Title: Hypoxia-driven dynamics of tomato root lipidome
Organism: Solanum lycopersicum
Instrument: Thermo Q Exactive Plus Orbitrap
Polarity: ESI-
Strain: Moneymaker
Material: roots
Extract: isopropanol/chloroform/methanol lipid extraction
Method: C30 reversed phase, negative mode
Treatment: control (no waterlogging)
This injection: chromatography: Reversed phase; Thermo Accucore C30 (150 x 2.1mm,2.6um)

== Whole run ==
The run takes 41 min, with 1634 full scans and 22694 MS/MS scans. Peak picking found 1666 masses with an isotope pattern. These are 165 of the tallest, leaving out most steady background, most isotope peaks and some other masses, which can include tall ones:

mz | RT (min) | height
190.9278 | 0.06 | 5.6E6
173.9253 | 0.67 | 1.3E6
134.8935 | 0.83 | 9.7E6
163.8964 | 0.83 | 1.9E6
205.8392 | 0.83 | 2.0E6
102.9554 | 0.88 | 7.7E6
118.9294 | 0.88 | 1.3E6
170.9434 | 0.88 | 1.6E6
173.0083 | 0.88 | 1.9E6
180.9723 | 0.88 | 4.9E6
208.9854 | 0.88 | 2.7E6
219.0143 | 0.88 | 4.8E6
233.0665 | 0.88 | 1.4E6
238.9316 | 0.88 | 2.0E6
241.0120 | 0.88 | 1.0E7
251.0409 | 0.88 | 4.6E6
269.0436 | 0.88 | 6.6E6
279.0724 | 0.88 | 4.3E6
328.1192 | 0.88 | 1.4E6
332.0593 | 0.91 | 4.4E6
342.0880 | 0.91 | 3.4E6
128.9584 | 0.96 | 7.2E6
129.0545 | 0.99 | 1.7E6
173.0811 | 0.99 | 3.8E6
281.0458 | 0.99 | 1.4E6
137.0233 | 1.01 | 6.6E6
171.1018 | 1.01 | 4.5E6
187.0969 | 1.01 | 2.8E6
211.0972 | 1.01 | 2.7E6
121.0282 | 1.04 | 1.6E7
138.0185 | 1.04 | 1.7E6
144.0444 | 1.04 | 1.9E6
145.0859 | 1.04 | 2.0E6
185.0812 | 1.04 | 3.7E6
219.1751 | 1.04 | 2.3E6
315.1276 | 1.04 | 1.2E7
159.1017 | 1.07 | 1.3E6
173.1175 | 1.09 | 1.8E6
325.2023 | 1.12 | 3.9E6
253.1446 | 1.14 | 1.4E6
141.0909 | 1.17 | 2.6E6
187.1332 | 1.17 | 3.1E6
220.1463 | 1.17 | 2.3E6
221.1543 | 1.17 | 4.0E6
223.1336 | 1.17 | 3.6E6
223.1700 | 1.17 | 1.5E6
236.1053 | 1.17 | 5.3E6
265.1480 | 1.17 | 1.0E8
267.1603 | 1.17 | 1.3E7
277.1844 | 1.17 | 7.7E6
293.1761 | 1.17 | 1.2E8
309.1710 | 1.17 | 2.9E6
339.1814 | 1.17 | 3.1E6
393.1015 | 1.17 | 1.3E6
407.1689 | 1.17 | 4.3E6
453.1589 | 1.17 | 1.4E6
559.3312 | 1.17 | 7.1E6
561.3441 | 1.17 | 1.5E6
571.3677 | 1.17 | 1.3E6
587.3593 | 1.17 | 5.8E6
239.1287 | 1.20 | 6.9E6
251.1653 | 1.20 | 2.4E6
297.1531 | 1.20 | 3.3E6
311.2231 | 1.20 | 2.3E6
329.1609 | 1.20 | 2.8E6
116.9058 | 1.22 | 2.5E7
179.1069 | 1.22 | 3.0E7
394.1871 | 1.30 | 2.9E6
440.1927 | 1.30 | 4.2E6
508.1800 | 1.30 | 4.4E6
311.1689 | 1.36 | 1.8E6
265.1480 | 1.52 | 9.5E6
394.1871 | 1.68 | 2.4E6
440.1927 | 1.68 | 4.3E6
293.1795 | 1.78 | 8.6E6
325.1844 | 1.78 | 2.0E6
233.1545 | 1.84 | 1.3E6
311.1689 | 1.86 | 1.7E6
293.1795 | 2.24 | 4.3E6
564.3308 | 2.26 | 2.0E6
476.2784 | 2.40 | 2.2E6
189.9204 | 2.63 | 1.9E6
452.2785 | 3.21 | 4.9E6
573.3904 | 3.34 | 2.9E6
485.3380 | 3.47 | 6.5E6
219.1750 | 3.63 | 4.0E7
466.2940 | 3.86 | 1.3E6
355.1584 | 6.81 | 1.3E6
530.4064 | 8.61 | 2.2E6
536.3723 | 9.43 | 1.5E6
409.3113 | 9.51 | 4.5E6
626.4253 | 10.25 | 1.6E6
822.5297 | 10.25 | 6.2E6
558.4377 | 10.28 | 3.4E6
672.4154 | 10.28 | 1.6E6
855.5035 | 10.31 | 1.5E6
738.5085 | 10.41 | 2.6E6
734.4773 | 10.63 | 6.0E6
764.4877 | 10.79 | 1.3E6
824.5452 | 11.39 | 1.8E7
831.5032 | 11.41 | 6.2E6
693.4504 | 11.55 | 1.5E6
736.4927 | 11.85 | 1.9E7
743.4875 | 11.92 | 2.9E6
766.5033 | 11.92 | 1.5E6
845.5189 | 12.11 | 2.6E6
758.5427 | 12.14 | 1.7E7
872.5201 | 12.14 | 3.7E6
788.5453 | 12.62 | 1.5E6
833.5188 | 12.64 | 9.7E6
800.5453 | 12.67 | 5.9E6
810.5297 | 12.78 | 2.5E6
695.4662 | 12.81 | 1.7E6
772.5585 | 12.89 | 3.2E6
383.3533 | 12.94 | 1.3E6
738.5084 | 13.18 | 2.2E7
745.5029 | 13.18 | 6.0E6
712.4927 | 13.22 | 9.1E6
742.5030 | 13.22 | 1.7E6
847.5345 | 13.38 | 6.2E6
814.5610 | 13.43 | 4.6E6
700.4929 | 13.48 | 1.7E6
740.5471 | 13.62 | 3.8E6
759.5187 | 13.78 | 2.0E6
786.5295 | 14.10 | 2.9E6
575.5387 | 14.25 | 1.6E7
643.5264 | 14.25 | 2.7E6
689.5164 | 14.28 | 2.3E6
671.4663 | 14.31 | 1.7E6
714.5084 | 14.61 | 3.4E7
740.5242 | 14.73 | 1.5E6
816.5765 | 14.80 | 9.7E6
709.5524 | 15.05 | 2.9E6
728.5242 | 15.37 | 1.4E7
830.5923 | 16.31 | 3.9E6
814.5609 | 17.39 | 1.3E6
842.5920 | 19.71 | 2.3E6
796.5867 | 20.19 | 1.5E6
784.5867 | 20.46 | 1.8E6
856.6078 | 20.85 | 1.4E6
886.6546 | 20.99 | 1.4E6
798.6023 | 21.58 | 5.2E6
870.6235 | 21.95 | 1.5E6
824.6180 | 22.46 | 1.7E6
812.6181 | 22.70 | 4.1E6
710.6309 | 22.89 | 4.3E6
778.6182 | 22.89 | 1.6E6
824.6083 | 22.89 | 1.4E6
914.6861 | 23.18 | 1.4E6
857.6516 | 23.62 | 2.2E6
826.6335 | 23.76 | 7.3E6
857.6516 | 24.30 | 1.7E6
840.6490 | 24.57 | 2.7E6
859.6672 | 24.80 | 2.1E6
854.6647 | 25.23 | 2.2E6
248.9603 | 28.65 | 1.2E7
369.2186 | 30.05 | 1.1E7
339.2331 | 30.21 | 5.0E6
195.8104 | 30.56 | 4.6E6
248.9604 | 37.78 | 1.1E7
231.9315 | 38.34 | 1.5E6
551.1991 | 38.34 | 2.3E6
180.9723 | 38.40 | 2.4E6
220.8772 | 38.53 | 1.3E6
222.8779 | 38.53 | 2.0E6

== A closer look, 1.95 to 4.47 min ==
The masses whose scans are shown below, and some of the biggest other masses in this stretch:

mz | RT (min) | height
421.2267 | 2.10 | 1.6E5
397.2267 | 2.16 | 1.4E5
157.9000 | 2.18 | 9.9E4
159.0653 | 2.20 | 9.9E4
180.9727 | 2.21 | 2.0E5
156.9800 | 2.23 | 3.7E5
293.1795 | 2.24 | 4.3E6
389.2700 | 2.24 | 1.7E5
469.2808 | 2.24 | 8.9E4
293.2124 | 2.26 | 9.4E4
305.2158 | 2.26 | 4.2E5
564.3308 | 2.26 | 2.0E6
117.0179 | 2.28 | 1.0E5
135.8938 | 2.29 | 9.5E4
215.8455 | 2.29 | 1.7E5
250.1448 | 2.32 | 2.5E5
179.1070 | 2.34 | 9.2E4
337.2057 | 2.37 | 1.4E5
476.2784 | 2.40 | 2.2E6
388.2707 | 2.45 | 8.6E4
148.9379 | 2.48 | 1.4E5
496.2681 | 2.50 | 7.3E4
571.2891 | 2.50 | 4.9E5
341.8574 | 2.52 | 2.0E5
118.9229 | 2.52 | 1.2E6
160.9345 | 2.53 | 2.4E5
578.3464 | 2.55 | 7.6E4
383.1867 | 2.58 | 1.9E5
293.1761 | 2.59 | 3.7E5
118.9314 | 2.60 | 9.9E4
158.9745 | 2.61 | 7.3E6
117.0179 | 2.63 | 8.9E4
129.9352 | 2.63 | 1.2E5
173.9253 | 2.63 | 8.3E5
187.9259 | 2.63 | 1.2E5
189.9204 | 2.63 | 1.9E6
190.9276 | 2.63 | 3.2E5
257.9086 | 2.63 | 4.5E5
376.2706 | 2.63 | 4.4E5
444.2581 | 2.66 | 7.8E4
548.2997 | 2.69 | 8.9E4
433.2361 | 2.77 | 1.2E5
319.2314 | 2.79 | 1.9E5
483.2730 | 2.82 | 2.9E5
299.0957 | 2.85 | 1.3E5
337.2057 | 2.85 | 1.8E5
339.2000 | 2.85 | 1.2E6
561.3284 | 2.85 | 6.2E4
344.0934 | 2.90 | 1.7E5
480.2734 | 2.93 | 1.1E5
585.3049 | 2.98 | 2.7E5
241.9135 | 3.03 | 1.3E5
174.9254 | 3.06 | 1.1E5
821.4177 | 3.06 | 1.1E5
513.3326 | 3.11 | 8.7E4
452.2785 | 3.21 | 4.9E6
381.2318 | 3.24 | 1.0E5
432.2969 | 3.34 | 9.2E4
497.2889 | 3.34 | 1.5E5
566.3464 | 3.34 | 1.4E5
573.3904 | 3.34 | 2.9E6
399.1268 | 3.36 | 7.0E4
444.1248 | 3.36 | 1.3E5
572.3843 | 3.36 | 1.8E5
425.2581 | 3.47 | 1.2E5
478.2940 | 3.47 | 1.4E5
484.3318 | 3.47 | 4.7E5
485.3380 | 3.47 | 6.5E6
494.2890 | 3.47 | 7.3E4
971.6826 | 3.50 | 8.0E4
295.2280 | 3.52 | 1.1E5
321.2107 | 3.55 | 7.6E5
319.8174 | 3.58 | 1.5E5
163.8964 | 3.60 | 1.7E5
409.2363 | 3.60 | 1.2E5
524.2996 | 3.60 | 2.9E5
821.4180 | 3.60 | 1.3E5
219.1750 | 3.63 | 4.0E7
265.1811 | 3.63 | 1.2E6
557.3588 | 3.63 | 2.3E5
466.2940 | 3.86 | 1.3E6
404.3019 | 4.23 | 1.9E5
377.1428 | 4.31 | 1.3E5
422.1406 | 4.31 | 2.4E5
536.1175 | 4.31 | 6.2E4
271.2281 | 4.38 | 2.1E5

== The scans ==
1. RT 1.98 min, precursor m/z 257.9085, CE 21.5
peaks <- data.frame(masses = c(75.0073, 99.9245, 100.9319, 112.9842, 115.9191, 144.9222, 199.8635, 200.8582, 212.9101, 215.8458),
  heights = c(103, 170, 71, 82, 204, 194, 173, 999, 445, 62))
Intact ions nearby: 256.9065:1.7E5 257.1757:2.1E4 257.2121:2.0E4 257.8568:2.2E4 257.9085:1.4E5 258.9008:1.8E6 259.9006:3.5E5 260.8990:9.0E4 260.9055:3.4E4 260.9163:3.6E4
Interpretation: Likely inorganic or metal-containing ion. Confidence 0.80.

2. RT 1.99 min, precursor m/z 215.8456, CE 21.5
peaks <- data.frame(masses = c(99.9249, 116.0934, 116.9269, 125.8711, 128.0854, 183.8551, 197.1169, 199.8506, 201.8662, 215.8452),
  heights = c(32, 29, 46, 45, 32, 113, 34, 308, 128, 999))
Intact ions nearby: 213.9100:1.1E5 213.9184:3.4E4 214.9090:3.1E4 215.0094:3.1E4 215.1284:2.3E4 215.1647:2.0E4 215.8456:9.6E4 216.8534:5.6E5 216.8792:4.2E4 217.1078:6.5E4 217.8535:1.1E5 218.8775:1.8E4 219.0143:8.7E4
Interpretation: Likely inorganic or metal-containing ion. Confidence 0.80.

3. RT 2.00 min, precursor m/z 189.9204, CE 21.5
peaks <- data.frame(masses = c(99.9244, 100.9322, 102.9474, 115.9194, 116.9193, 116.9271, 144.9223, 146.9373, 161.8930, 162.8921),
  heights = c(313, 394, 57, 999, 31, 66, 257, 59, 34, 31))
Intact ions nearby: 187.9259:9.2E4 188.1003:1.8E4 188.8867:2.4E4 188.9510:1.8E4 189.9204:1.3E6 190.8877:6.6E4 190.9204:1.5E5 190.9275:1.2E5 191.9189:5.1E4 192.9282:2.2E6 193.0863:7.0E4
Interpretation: Likely inorganic or metal-containing ion. Confidence 0.80.

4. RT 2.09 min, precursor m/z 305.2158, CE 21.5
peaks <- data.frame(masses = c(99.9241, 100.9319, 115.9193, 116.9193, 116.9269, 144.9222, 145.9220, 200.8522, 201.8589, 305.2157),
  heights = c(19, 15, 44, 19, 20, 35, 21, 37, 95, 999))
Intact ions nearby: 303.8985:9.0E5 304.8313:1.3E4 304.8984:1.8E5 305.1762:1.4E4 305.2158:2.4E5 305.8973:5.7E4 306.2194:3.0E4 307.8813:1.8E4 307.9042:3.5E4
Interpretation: Best ion formula, uncertain: C16H33O3S-. The spectrum may be mixed.

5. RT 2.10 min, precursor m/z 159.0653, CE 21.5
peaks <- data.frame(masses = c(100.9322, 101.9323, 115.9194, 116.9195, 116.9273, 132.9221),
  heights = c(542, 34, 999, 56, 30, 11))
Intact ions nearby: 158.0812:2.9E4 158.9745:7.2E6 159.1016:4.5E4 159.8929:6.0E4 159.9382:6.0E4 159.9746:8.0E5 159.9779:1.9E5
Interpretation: Likely inorganic or metal-containing ion. Confidence 0.80. The spectrum may be mixed.

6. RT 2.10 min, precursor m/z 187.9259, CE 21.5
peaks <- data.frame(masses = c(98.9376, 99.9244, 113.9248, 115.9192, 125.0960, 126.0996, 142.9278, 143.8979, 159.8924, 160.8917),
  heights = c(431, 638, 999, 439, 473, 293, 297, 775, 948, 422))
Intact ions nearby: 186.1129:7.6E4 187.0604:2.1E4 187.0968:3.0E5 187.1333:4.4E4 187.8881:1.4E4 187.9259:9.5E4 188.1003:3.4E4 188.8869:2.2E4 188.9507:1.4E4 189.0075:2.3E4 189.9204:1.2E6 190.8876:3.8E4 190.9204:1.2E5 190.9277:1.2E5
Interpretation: Likely inorganic or metal-containing ion. Confidence 0.80.

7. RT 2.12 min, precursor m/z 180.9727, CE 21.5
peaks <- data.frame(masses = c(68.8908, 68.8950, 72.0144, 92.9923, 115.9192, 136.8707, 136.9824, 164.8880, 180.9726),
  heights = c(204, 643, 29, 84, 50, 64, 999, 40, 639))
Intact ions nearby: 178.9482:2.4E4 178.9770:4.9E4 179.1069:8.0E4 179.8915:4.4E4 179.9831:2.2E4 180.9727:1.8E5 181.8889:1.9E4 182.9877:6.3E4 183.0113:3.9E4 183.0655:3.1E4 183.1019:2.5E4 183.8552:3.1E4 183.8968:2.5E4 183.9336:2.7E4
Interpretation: Likely inorganic or metal-containing ion. Confidence 0.80.

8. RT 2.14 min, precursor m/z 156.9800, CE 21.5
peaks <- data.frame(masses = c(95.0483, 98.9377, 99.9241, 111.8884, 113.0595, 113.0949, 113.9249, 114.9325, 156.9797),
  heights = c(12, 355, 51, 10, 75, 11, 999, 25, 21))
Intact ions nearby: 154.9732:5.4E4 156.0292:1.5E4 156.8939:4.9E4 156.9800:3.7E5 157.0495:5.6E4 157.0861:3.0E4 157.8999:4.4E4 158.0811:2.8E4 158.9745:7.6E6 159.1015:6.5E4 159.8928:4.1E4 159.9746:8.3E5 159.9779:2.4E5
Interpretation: Likely inorganic or metal-containing ion. Confidence 0.80.

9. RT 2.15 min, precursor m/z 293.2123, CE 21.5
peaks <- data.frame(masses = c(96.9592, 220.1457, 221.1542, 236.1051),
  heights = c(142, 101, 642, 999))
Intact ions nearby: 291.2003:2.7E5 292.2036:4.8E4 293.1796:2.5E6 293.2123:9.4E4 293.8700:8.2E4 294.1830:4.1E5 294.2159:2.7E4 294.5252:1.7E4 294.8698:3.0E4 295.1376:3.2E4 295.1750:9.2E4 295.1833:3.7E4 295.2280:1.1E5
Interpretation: Ion formula C18H29O3-; adduct and structure open. A better scan would help confirm this. The spectrum may be mixed.

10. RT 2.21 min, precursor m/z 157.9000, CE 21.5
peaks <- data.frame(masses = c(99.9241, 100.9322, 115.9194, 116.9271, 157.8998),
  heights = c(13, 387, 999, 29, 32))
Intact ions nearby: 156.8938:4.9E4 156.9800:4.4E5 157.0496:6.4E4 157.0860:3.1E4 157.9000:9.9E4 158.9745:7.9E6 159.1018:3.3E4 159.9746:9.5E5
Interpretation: Likely inorganic or metal-containing ion. Confidence 0.80.

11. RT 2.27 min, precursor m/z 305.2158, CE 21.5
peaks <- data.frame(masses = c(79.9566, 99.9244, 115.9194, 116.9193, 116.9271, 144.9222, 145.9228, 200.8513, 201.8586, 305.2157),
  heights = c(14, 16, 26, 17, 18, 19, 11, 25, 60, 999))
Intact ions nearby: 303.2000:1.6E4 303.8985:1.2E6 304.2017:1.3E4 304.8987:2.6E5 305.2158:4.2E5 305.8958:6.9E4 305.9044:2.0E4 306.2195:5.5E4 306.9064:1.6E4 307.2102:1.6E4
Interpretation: Best ion formula, uncertain: C16H33O3S-.

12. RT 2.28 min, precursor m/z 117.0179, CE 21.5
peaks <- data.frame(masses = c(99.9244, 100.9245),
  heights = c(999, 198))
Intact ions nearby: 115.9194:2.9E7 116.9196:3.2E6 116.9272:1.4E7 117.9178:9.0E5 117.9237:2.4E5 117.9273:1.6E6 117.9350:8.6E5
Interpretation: Likely inorganic or metal-containing ion. A better scan would help confirm this. Confidence 0.78. The spectrum may be mixed.

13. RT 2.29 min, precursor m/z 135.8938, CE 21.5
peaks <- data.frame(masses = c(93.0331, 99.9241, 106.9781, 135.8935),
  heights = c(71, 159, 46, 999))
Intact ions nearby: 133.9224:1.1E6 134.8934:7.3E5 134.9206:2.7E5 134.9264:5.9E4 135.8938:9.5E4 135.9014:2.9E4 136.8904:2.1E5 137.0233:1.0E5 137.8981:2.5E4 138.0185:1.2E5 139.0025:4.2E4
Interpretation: Likely inorganic or metal-containing ion. A better scan would help confirm this. Confidence 0.78.

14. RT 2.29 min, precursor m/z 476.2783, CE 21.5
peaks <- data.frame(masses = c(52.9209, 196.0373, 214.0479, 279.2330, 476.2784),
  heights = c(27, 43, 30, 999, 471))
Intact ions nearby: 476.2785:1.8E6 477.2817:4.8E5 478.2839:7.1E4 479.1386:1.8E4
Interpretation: C23H43NO7P-; most likely C23H44NO7P as [M-H]-. No structure assigned. Confidence 1.00. Class: Glycerophospholipids.
Fragment ions:
  476.2784: C23H43NO7P- (precursor)
  279.2330: C18H31O2-
  196.0373: C5H11NO5P-

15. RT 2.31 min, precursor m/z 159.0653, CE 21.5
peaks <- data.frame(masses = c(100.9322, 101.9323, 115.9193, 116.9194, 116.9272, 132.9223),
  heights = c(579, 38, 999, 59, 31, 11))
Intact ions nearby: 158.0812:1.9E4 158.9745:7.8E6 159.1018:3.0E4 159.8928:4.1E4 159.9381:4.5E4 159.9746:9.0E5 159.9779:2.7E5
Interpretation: Likely inorganic or metal-containing ion. Confidence 0.80. The spectrum may be mixed.

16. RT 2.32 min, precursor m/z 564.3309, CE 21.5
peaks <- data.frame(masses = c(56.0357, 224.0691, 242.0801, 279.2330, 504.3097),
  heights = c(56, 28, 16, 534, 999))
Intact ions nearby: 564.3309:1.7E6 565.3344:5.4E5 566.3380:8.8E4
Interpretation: Fragments are those of a lysophosphatidylcholine. Mass fits LPC 18:2, C26H50NO7P, as [M+HCOO]-. The chain is known only by its carbons and double bonds.
Fragment ions:
  504.3097: C25H47NO7P- loss of C2H4O2
  279.2330: C18H31O2-

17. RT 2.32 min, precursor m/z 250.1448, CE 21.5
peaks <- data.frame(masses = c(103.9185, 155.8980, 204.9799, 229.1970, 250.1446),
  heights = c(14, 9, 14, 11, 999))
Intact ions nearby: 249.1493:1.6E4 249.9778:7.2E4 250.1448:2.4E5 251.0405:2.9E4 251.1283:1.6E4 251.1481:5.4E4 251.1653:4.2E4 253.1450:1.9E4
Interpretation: Likely inorganic or metal-containing ion. A better scan would help confirm this. Confidence 0.78.

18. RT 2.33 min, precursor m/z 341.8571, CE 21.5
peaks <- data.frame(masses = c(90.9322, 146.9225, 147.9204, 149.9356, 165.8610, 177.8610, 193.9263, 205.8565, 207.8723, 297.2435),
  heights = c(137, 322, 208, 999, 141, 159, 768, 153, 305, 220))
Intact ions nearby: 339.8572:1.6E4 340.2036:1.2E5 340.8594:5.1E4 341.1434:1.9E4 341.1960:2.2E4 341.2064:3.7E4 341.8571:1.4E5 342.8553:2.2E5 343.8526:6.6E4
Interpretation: Likely inorganic or metal-containing ion. Confidence 0.80.

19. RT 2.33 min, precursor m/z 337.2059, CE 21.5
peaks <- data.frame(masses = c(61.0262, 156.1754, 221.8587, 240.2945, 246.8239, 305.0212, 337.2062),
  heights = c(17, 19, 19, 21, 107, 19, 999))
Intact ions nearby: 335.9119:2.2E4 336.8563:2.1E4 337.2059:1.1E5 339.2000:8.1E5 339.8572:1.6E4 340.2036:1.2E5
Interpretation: Best ion formula, uncertain: C16H33O5S-. Another ion of the same compound would help confirm this.

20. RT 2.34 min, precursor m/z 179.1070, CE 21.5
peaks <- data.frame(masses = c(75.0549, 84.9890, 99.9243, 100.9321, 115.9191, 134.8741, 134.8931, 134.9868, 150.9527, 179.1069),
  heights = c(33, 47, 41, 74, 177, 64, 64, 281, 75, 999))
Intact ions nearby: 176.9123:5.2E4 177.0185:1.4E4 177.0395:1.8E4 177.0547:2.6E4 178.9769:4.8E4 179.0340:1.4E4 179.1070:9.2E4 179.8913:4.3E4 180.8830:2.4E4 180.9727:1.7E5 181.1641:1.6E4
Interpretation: Likely inorganic or metal-containing ion. Confidence 0.80.

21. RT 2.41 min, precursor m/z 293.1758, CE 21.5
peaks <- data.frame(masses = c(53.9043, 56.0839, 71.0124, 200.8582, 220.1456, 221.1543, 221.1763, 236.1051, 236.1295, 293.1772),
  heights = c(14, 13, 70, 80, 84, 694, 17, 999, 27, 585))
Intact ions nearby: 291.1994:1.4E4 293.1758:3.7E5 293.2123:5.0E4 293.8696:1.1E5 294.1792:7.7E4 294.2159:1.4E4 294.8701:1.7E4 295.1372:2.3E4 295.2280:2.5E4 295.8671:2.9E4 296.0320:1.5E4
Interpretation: Ion formula C17H25O4-; adduct and structure open. Confidence 1.00.
Fragment ions:
  293.1772: C17H25O4- (precursor)
  236.1051: C13H16O4-•
  221.1543: C14H21O2- loss of C3H4O2

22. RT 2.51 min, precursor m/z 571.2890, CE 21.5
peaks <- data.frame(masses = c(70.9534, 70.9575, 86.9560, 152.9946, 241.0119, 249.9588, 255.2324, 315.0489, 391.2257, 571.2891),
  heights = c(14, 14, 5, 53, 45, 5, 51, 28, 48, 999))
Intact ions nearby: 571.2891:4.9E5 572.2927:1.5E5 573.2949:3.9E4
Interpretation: Fragments are those of a lysophosphatidylinositol. Mass fits LPI 16:0, C25H49O12P, as [M-H]-.
Fragment ions:
  571.2891: C25H48O12P- (precursor)
  391.2257: C19H36O6P-
  315.0489: C9H16O10P-
  255.2324: C16H31O2-
  241.0119: C6H10O8P-

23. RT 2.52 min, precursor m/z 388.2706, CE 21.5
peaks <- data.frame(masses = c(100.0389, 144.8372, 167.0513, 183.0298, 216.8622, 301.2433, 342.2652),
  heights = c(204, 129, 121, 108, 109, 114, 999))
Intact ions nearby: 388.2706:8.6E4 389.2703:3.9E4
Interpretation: Best ion formula, uncertain: C20H38NO6-. Confidence 0.71.
Fragment ions:
  342.2652: C19H36NO4- loss of CH2O2
  183.0298: C8H7O5-

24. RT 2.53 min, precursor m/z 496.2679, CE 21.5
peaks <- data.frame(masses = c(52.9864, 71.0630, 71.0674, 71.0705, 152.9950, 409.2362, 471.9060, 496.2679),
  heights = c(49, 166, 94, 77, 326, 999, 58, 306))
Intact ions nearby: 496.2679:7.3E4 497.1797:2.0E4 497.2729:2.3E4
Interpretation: Best ion formula, uncertain: C22H43NO9P-. Confidence 0.70. Class: Glycerophospholipids.
Fragment ions:
  496.2679: C22H43NO9P- (precursor)
  409.2362: C19H38O7P- loss of C3H5NO2
  152.9950: C3H6O5P-

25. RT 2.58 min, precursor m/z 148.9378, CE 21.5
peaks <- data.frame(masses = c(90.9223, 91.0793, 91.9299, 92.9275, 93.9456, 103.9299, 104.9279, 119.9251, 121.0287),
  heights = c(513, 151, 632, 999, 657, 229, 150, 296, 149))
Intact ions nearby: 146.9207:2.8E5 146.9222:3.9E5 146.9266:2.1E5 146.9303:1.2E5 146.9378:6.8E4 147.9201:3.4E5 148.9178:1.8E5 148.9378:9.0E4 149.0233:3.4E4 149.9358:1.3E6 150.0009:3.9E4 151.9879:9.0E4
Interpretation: Likely inorganic or metal-containing ion. Confidence 0.80. The spectrum may be mixed.

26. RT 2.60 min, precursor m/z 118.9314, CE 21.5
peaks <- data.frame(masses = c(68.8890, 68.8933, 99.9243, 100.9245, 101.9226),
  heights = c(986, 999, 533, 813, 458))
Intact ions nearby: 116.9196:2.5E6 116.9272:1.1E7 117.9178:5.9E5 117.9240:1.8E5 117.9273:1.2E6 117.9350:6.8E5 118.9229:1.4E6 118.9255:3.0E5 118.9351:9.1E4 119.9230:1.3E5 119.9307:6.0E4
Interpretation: Likely inorganic or metal-containing ion. Confidence 0.65. The spectrum may be mixed.

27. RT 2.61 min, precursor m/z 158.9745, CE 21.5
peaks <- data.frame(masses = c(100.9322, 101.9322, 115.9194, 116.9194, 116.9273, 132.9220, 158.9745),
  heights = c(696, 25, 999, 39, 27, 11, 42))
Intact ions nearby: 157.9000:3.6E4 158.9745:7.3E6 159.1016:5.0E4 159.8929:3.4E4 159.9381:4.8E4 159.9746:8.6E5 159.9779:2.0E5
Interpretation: Likely inorganic or metal-containing ion. Confidence 0.80.

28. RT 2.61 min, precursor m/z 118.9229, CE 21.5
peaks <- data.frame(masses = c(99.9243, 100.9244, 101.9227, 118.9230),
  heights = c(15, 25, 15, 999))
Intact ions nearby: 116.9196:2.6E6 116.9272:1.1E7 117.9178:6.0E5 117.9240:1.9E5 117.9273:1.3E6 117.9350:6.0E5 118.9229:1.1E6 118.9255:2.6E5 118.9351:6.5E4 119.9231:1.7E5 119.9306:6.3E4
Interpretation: Likely inorganic or metal-containing ion. Confidence 0.80.

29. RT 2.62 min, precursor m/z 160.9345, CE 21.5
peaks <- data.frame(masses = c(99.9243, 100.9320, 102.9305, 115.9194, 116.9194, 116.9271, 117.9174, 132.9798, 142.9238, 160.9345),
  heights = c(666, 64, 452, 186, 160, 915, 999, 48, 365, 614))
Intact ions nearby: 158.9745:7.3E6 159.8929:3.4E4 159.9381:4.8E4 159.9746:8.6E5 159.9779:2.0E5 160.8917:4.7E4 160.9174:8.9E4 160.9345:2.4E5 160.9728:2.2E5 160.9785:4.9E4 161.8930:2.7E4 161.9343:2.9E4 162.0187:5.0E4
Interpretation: Likely inorganic or metal-containing ion. Confidence 0.80. The spectrum may be mixed.

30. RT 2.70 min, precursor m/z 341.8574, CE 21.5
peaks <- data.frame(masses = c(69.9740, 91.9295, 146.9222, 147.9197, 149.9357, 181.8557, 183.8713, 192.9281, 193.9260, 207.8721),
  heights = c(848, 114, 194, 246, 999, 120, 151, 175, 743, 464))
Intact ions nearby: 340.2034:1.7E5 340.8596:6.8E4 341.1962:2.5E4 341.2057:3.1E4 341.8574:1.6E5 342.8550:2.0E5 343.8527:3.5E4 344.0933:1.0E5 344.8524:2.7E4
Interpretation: Likely inorganic or metal-containing ion. Confidence 0.80.

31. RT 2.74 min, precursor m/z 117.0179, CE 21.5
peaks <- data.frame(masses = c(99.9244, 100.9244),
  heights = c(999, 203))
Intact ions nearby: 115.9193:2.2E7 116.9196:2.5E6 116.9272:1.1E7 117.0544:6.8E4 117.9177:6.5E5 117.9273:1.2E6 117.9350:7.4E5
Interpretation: Likely inorganic or metal-containing ion. A better scan would help confirm this. Confidence 0.78. The spectrum may be mixed.

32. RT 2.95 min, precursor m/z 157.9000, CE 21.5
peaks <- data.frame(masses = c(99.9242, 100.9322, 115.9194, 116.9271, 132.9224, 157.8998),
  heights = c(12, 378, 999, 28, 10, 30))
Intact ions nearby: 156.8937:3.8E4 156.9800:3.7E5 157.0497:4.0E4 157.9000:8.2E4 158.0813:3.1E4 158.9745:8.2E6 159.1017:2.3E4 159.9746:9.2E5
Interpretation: Likely inorganic or metal-containing ion. Confidence 0.80.

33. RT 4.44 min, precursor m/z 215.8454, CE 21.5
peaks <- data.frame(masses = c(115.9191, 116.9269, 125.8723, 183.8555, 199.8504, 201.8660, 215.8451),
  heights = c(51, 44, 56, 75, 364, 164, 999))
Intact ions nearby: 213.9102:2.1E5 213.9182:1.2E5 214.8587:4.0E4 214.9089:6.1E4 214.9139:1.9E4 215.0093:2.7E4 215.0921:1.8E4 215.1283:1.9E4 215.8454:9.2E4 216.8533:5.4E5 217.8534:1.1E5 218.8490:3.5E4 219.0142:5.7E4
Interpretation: Likely inorganic or metal-containing ion. Confidence 0.80.

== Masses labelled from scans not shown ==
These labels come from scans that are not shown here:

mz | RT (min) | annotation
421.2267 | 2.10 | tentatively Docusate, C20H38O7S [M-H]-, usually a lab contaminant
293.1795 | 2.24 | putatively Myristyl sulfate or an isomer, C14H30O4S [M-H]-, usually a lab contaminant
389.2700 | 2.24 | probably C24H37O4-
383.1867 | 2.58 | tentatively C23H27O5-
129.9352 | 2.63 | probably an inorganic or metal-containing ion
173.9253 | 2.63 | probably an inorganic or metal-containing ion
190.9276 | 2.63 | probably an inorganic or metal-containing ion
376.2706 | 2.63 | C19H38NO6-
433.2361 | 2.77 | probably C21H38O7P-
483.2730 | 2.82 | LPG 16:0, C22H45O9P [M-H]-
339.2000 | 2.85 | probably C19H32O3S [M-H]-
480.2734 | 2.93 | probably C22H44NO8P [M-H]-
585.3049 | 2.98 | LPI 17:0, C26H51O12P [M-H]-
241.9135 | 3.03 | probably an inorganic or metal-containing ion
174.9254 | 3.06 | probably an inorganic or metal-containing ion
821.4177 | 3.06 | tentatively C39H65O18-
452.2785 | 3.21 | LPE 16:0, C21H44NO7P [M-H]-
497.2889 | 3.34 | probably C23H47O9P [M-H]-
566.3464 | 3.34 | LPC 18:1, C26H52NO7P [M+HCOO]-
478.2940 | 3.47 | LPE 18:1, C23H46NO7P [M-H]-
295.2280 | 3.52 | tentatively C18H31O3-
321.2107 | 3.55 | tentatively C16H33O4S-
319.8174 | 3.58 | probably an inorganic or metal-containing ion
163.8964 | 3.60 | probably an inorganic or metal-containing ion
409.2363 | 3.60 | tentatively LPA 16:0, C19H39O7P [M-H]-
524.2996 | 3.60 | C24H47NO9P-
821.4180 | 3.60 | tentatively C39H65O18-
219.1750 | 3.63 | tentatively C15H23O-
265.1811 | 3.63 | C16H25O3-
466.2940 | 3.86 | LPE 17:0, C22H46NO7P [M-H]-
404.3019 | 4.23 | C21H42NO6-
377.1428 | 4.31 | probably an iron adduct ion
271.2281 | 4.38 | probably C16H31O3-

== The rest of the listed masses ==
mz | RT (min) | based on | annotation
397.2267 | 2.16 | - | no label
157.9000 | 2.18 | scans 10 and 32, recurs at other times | probably an inorganic or metal-containing ion (perhaps background, or a peak's tail)
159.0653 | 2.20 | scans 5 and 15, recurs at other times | probably an inorganic or metal-containing ion (perhaps background, or a peak's tail)
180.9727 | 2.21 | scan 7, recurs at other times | probably an inorganic or metal-containing ion (perhaps background, or a peak's tail)
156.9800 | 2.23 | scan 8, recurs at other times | probably an inorganic or metal-containing ion (perhaps background, or a peak's tail)
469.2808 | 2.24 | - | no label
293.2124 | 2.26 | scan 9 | probably C18H29O3- (the spectrum may be mixed)
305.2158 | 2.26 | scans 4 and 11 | tentatively C16H33O3S- (the spectrum may be mixed)
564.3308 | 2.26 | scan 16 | LPC 18:2, C26H50NO7P [M+HCOO]-
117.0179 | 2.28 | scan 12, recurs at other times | probably an inorganic or metal-containing ion (perhaps background, or a peak's tail)
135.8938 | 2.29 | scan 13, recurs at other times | probably an inorganic or metal-containing ion (perhaps background, or a peak's tail)
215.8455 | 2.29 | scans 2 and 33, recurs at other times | probably an inorganic or metal-containing ion (perhaps background, or a peak's tail)
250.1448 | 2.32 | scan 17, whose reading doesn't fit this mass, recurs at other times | no label (perhaps background, or a peak's tail)
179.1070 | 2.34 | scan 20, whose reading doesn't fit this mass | no label
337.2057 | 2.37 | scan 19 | tentatively C16H33O5S-
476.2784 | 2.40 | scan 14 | probably C23H44NO7P [M-H]-
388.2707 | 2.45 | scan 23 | tentatively C20H38NO6-
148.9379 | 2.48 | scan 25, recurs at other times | probably an inorganic or metal-containing ion (perhaps background, or a peak's tail)
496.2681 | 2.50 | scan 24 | tentatively C22H43NO9P-
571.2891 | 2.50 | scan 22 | LPI 16:0, C25H49O12P [M-H]-
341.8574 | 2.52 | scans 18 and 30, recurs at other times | probably an inorganic or metal-containing ion (perhaps background, or a peak's tail)
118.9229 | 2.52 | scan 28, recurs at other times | probably an inorganic or metal-containing ion (perhaps background, or a peak's tail)
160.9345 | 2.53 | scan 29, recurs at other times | probably an inorganic or metal-containing ion (perhaps background, or a peak's tail)
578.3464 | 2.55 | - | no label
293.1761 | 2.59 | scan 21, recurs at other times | C17H25O4- (perhaps background, or a peak's tail)
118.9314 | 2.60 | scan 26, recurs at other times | probably an inorganic or metal-containing ion (perhaps background, or a peak's tail)
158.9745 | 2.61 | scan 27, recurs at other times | probably an inorganic or metal-containing ion (perhaps background, or a peak's tail)
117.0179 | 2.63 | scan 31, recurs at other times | probably an inorganic or metal-containing ion (perhaps background, or a peak's tail)
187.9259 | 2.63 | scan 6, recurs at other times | probably an inorganic or metal-containing ion (perhaps background, or a peak's tail)
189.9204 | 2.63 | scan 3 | probably an inorganic or metal-containing ion
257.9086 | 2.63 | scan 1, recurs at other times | probably an inorganic or metal-containing ion (perhaps background, or a peak's tail)
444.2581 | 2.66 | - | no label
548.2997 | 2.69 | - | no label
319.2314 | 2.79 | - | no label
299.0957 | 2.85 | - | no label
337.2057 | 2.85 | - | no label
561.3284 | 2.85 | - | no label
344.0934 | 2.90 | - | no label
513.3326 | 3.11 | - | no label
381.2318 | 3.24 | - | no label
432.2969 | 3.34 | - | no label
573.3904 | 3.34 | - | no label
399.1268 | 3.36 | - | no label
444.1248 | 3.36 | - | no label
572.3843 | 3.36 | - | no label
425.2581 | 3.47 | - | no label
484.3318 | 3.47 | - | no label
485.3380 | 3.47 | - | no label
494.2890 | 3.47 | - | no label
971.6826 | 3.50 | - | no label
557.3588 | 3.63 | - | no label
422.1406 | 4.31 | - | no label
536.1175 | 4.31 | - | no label